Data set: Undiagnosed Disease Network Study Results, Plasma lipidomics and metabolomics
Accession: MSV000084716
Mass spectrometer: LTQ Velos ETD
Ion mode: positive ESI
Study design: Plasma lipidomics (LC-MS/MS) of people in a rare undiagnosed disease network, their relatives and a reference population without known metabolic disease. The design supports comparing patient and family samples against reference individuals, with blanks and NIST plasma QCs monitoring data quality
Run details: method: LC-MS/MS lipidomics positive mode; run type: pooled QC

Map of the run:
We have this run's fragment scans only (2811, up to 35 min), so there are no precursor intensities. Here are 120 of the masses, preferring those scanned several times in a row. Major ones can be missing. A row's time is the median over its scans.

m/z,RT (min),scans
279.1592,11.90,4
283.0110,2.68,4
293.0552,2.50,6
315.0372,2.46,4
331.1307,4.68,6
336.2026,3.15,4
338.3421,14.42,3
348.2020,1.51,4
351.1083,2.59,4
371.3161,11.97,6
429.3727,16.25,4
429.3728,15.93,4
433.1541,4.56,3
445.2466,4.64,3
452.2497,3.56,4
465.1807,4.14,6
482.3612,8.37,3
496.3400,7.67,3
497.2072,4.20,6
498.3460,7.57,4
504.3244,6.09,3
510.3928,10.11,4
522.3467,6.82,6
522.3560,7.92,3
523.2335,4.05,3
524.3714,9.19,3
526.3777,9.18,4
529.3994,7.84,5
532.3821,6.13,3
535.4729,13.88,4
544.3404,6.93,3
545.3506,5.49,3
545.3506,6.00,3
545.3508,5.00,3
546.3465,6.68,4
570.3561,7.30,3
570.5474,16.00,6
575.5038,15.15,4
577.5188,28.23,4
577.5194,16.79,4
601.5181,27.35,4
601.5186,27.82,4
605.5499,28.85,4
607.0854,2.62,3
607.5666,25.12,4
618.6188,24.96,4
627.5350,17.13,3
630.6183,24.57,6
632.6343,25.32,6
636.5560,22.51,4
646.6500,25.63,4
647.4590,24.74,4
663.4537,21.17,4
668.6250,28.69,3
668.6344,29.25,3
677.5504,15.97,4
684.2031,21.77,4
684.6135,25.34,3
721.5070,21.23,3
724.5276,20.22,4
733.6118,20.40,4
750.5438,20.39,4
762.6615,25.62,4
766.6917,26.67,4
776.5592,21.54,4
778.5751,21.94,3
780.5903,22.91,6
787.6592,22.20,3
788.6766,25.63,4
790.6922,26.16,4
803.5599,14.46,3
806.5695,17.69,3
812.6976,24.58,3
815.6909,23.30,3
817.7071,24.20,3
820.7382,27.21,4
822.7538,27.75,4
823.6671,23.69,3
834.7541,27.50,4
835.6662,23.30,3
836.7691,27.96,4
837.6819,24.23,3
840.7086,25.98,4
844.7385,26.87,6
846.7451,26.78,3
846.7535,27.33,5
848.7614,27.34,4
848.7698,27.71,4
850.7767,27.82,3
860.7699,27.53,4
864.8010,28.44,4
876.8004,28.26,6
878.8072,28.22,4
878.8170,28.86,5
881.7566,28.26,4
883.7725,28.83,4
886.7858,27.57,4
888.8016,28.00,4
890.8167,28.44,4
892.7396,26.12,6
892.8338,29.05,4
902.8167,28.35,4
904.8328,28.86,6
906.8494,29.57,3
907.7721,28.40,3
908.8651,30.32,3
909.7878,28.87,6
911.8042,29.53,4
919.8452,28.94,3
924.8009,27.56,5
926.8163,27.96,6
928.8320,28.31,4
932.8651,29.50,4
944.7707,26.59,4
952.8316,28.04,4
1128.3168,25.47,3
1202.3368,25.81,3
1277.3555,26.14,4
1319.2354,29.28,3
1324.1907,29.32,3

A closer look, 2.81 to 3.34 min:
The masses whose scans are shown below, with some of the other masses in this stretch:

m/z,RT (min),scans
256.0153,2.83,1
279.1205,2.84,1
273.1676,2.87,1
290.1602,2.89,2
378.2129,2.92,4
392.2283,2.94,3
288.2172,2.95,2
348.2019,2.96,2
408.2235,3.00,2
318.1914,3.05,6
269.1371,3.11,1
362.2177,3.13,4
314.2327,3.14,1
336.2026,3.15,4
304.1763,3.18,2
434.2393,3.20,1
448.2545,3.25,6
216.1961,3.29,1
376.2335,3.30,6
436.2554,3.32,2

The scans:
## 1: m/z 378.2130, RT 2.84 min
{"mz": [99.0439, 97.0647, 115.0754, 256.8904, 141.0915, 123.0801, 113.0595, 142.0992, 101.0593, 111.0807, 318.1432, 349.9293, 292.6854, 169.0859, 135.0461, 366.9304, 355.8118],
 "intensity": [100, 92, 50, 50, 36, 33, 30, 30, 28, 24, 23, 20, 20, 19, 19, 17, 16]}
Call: Low-mass fragments fit 141.0915 C8H13O2+, 115.0754 C6H11O2+, 111.0807 C7H11O+, 99.0439 C5H7O2+, 97.0647 C6H9O+. Candidate ion formulas, none certain: C17H32NO8+ 0.49; C18H36NO3S2+ 0.10.

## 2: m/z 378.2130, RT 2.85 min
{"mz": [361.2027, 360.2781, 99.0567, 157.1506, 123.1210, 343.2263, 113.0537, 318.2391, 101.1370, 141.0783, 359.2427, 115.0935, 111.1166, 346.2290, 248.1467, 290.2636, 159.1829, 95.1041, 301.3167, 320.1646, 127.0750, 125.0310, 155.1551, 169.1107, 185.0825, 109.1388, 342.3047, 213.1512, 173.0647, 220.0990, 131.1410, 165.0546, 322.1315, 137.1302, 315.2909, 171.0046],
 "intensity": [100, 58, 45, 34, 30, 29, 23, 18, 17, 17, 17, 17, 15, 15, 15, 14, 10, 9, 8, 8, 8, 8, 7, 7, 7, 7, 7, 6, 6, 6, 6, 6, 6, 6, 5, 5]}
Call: Low-mass fragments fit 155.1551 C9H19N2+, 111.1166 C8H15+.

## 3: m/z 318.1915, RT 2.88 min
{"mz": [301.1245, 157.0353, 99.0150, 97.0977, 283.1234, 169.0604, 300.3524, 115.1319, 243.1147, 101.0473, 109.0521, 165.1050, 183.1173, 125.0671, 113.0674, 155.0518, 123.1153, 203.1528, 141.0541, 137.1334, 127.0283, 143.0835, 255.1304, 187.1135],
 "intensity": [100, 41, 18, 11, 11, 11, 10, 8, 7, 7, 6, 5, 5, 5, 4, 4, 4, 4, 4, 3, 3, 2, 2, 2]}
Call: Ion formula C15H28NO6+; adduct and structure open. A better scan would help confirm this. Some main peaks are unassigned, so the spectrum may be mixed.

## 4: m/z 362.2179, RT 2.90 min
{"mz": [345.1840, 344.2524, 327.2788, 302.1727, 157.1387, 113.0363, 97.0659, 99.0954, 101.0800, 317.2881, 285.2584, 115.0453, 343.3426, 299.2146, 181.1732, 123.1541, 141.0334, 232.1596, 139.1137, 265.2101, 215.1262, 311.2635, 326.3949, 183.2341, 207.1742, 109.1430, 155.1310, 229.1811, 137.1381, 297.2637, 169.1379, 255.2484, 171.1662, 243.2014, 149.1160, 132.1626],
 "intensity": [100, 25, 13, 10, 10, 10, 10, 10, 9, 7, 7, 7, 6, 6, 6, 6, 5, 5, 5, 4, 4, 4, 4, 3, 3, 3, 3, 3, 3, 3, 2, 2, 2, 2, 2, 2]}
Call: Ion formula C17H32NO7+; adduct and structure open. A better scan would help confirm this. Some main peaks are unassigned, so the spectrum may be mixed.

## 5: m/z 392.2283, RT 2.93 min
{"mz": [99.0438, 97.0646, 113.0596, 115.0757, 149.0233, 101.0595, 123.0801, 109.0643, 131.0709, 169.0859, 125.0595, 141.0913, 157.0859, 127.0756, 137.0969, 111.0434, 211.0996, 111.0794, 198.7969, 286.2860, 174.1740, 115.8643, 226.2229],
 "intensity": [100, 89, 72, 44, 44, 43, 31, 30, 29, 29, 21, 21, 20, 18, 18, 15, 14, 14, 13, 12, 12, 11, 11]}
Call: Tentative composition C18H34NO8+.
Fragment ions: m/z 97.0646 C6H9O+; m/z 99.0438 C5H7O2+; m/z 101.0595 C5H9O2+; m/z 109.0643 C7H9O+; m/z 111.0434 C6H7O2+; m/z 113.0596 C6H9O2+; m/z 115.0757 C6H11O2+; m/z 123.0801 C8H11O+; m/z 125.0595 C7H9O2+; m/z 127.0756 C7H11O2+; m/z 131.0709 C6H11O3+; m/z 137.0969 C9H13O+; m/z 141.0913 C8H13O2+; m/z 149.0233 C8H5O3+; m/z 157.0859 C8H13O3+; m/z 169.0859 C9H13O3+; m/z 211.0996 C14H13NO+•

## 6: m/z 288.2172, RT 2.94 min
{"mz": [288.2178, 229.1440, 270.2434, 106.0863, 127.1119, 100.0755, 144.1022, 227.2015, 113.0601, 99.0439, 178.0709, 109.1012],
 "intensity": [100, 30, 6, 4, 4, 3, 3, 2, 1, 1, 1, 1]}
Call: Ion formula C15H30NO4+; adduct and structure open.
Fragment ions: m/z 100.0755 C5H10NO+; m/z 106.0863 C4H12NO2+; m/z 127.1119 C8H15O+; m/z 144.1022 C7H14NO2+; m/z 227.2015 C14H27O2+ loss of CH3NO2; m/z 229.1440 C12H21O4+ loss of C3H9N; m/z 288.2178 precursor

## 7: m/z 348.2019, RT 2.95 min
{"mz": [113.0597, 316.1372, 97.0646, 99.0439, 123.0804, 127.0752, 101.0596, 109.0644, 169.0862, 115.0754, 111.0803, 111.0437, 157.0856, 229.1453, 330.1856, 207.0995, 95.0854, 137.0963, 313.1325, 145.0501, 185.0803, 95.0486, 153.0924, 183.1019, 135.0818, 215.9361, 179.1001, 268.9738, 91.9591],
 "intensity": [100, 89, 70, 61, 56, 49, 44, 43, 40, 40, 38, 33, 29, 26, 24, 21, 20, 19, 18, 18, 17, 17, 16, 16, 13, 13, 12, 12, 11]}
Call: C16H30NO7+; most likely C16H26O7 as [M+NH4]+. No structure assigned. A better scan would help confirm this.
Fragment ions: m/z 95.0486 C6H7O+; m/z 95.0854 C7H11+; m/z 97.0646 C6H9O+; m/z 99.0439 C5H7O2+; m/z 101.0596 C5H9O2+; m/z 109.0644 C7H9O+; m/z 111.0437 C6H7O2+; m/z 111.0803 C7H11O+; m/z 113.0597 C6H9O2+; m/z 115.0754 C6H11O2+; m/z 123.0804 C8H11O+; m/z 127.0752 C7H11O2+; m/z 137.0963 C9H13O+; m/z 145.0501 C6H9O4+; m/z 157.0856 C8H13O3+; m/z 169.0862 C9H13O3+; m/z 183.1019 C10H15O3+; m/z 185.0803 C9H13O4+

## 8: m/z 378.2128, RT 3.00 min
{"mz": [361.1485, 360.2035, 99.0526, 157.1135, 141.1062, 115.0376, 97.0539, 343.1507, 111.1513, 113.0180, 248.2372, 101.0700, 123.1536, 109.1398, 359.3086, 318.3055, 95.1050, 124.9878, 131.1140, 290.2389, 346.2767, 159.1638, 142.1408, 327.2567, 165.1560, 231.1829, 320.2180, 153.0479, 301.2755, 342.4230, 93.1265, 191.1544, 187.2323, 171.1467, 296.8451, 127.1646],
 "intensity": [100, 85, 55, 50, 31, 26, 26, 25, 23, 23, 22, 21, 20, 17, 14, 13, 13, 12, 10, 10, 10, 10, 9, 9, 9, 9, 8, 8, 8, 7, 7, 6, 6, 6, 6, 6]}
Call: Tentative composition C17H32NO8+. A better scan would help confirm this. Some main peaks are unassigned, so the spectrum may be mixed.

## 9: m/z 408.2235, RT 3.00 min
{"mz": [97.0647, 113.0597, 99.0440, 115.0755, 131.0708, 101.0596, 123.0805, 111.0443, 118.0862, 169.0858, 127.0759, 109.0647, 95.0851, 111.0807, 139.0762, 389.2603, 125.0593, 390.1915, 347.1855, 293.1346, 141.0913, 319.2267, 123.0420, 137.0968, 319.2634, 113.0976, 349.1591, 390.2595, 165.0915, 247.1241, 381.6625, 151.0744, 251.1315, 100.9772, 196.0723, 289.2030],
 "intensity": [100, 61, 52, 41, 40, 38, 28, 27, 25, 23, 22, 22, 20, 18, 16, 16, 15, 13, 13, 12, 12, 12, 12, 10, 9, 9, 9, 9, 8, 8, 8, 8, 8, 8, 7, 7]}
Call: Candidate ion formulas, none certain: C18H34NO9+ 0.76; C19H38NO4S2+ 0.12. Under C18H34NO9+: fragment formulas: 169.0858 C9H13O3+, 165.0915 C10H13O2+, 141.0913 C8H13O2+, 139.0762 C8H11O2+, 137.0968 C9H13O+, 131.0708 C6H11O3+, 127.0759 C7H11O2+, 125.0593 C7H9O2+, 123.0805 C8H11O+, 115.0755 C6H11O2+, 113.0597 C6H9O2+, 111.0807 C7H11O+, 111.0443 C6H7O2+, 109.0647 C7H9O+, 101.0596 C5H9O2+, 99.0440 C5H7O2+, 97.0647 C6H9O+, 95.0851 C7H11+.

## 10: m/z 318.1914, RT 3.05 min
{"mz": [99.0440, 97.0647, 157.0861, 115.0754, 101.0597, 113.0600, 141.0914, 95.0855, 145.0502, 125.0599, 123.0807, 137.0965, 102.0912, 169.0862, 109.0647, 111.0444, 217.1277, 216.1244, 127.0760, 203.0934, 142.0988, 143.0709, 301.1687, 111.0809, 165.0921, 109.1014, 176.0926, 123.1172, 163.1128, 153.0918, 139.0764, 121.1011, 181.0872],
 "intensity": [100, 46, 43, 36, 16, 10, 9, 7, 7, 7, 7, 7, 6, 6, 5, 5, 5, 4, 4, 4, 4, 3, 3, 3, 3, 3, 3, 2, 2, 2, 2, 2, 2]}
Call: Ion formula C15H28NO6+; adduct and structure open.
Fragment ions: m/z 95.0855 C7H11+; m/z 97.0647 C6H9O+; m/z 99.0440 C5H7O2+; m/z 101.0597 C5H9O2+; m/z 109.0647 C7H9O+; m/z 111.0444 C6H7O2+; m/z 113.0600 C6H9O2+; m/z 115.0754 C6H11O2+; m/z 123.0807 C8H11O+; m/z 125.0599 C7H9O2+; m/z 127.0760 C7H11O2+; m/z 137.0965 C9H13O+; m/z 141.0914 C8H13O2+; m/z 145.0502 C6H9O4+; m/z 157.0861 C8H13O3+; m/z 169.0862 C9H13O3+

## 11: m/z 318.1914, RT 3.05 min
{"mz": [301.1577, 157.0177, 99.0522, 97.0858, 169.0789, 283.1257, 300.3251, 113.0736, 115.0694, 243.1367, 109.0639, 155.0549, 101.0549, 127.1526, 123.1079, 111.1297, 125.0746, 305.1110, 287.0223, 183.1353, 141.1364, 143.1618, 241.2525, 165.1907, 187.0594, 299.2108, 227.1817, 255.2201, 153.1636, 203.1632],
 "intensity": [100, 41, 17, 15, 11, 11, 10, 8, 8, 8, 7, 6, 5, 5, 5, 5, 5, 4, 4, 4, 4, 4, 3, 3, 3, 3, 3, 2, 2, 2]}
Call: Ion formula C15H28NO6+; adduct and structure open. A better scan would help confirm this. Some main peaks are unassigned, so the spectrum may be mixed.

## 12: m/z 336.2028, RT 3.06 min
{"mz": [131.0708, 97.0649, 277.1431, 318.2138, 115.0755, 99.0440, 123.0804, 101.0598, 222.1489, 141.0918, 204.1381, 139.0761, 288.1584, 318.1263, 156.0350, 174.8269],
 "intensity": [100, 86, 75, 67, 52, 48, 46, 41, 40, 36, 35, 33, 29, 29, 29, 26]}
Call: Tentative composition C15H30NO7+. Another ion of the same compound would help confirm this.
Fragment ions: m/z 97.0649 C6H9O+; m/z 99.0440 C5H7O2+; m/z 101.0598 C5H9O2+; m/z 115.0755 C6H11O2+; m/z 123.0804 C8H11O+; m/z 131.0708 C6H11O3+; m/z 139.0761 C8H11O2+; m/z 141.0918 C8H13O2+; m/z 204.1381 C13H18NO+; m/z 222.1489 C13H20NO2+

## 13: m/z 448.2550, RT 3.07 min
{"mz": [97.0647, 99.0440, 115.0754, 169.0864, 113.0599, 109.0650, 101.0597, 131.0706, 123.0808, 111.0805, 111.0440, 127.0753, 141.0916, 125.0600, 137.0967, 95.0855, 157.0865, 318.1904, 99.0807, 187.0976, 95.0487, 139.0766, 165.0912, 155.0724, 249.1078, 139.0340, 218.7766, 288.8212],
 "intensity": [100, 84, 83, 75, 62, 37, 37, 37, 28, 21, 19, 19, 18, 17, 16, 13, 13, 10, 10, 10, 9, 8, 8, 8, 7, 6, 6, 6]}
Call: Tentative composition C21H38NO9+.
Fragment ions: m/z 95.0487 C6H7O+; m/z 95.0855 C7H11+; m/z 97.0647 C6H9O+; m/z 99.0440 C5H7O2+; m/z 99.0807 C6H11O+; m/z 101.0597 C5H9O2+; m/z 109.0650 C7H9O+; m/z 111.0440 C6H7O2+; m/z 111.0805 C7H11O+; m/z 113.0599 C6H9O2+; m/z 115.0754 C6H11O2+; m/z 123.0808 C8H11O+; m/z 125.0600 C7H9O2+; m/z 127.0753 C7H11O2+; m/z 131.0706 C6H11O3+; m/z 137.0967 C9H13O+; m/z 141.0916 C8H13O2+; m/z 157.0865 C8H13O3+; m/z 165.0912 C10H13O2+; m/z 169.0864 C9H13O3+; m/z 187.0976 C9H15O4+; m/z 318.1904 C15H28NO6+

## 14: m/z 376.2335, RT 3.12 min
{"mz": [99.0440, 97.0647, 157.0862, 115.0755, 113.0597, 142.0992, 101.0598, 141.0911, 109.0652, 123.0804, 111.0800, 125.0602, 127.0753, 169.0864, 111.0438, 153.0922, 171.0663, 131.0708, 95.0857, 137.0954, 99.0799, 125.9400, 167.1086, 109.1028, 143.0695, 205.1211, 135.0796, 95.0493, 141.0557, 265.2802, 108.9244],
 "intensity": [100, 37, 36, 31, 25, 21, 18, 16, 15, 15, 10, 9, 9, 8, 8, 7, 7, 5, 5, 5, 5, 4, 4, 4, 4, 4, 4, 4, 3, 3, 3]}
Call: Tentative composition C18H34NO7+. A better scan would help confirm this.
Fragment ions: m/z 95.0857 C7H11+; m/z 97.0647 C6H9O+; m/z 99.0440 C5H7O2+; m/z 99.0799 C6H11O+; m/z 101.0598 C5H9O2+; m/z 109.0652 C7H9O+; m/z 111.0438 C6H7O2+; m/z 111.0800 C7H11O+; m/z 113.0597 C6H9O2+; m/z 115.0755 C6H11O2+; m/z 123.0804 C8H11O+; m/z 125.0602 C7H9O2+; m/z 127.0753 C7H11O2+; m/z 131.0708 C6H11O3+; m/z 137.0954 C9H13O+; m/z 141.0911 C8H13O2+; m/z 153.0922 C9H13O2+; m/z 157.0862 C8H13O3+; m/z 169.0864 C9H13O3+; m/z 171.0663 C8H11O4+

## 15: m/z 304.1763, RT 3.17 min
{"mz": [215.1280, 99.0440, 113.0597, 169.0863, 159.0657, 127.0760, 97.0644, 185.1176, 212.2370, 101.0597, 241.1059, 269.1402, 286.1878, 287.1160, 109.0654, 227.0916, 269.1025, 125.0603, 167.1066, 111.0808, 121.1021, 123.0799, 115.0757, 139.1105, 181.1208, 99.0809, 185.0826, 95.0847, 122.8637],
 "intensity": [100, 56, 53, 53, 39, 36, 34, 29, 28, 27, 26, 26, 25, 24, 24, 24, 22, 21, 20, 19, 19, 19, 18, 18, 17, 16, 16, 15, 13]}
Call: C14H26NO6+; most likely C14H22O6 as [M+NH4]+. No structure assigned.
Fragment ions: m/z 95.0847 C7H11+; m/z 97.0644 C6H9O+; m/z 99.0440 C5H7O2+; m/z 99.0809 C6H11O+; m/z 101.0597 C5H9O2+; m/z 109.0654 C7H9O+; m/z 111.0808 C7H11O+; m/z 113.0597 C6H9O2+; m/z 115.0757 C6H11O2+; m/z 121.1021 C9H13+; m/z 123.0799 C8H11O+; m/z 125.0603 C7H9O2+; m/z 127.0760 C7H11O2+; m/z 159.0657 C7H11O4+; m/z 167.1066 C10H15O2+; m/z 169.0863 C9H13O3+; m/z 185.1176 C10H17O3+; m/z 215.1280 C11H19O4+ loss of C3H7NO2; m/z 227.0916 C11H15O5+

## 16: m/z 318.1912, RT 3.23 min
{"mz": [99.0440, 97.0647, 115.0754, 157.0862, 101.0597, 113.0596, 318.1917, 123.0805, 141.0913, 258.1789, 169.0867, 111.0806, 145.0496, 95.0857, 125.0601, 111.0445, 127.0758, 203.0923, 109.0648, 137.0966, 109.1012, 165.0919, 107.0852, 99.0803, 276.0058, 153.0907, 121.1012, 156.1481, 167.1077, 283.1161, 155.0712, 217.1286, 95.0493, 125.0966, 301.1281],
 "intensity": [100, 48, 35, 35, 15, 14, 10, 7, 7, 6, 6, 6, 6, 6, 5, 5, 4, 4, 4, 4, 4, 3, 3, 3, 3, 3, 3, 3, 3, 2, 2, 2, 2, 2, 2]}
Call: C15H28NO6+; most likely C15H24O6 as [M+NH4]+. No structure assigned.
Fragment ions: m/z 95.0857 C7H11+; m/z 97.0647 C6H9O+; m/z 99.0440 C5H7O2+; m/z 101.0597 C5H9O2+; m/z 109.0648 C7H9O+; m/z 111.0445 C6H7O2+; m/z 111.0806 C7H11O+; m/z 113.0596 C6H9O2+; m/z 115.0754 C6H11O2+; m/z 123.0805 C8H11O+; m/z 125.0601 C7H9O2+; m/z 127.0758 C7H11O2+; m/z 141.0913 C8H13O2+; m/z 145.0496 C6H9O4+; m/z 157.0862 C8H13O3+; m/z 169.0867 C9H13O3+; m/z 203.0923 C9H15O5+; m/z 318.1917 precursor

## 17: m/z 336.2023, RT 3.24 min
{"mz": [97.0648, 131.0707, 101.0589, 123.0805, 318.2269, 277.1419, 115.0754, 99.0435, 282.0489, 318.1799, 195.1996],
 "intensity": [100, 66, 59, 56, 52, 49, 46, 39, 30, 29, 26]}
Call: Ion formula C15H30NO7+; adduct and structure open. Another ion of the same compound would help confirm this.
Fragment ions: m/z 97.0648 C6H9O+; m/z 99.0435 C5H7O2+; m/z 101.0589 C5H9O2+; m/z 115.0754 C6H11O2+; m/z 123.0805 C8H11O+; m/z 131.0707 C6H11O3+

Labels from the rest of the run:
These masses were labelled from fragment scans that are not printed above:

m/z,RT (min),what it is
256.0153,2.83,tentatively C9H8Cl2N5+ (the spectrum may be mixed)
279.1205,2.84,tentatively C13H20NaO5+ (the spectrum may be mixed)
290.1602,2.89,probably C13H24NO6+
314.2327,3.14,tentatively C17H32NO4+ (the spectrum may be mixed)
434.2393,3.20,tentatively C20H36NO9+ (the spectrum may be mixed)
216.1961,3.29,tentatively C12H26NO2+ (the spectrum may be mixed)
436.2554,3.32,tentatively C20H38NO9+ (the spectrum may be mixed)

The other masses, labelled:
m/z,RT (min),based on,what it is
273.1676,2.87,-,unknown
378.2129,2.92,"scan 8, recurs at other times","tentatively C17H32NO8+ (the spectrum may be mixed) (perhaps background, or a peak's tail)"
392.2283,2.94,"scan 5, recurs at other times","tentatively C18H34NO8+ (perhaps background, or a peak's tail)"
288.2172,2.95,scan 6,C15H30NO4+
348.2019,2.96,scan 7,probably C16H26O7 [M+NH4]+
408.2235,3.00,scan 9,unknown
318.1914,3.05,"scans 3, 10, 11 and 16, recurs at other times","probably C15H24O6 [M+NH4]+ (perhaps background, or a peak's tail)"
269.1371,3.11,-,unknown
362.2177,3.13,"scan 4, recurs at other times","probably C17H32NO7+ (the spectrum may be mixed) (perhaps background, or a peak's tail)"
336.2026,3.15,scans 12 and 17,tentatively C15H30NO7+
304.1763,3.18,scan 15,probably C14H22O6 [M+NH4]+
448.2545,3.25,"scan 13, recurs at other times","tentatively C21H38NO9+ (perhaps background, or a peak's tail)"
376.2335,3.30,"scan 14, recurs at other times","tentatively C18H34NO7+ (perhaps background, or a peak's tail)"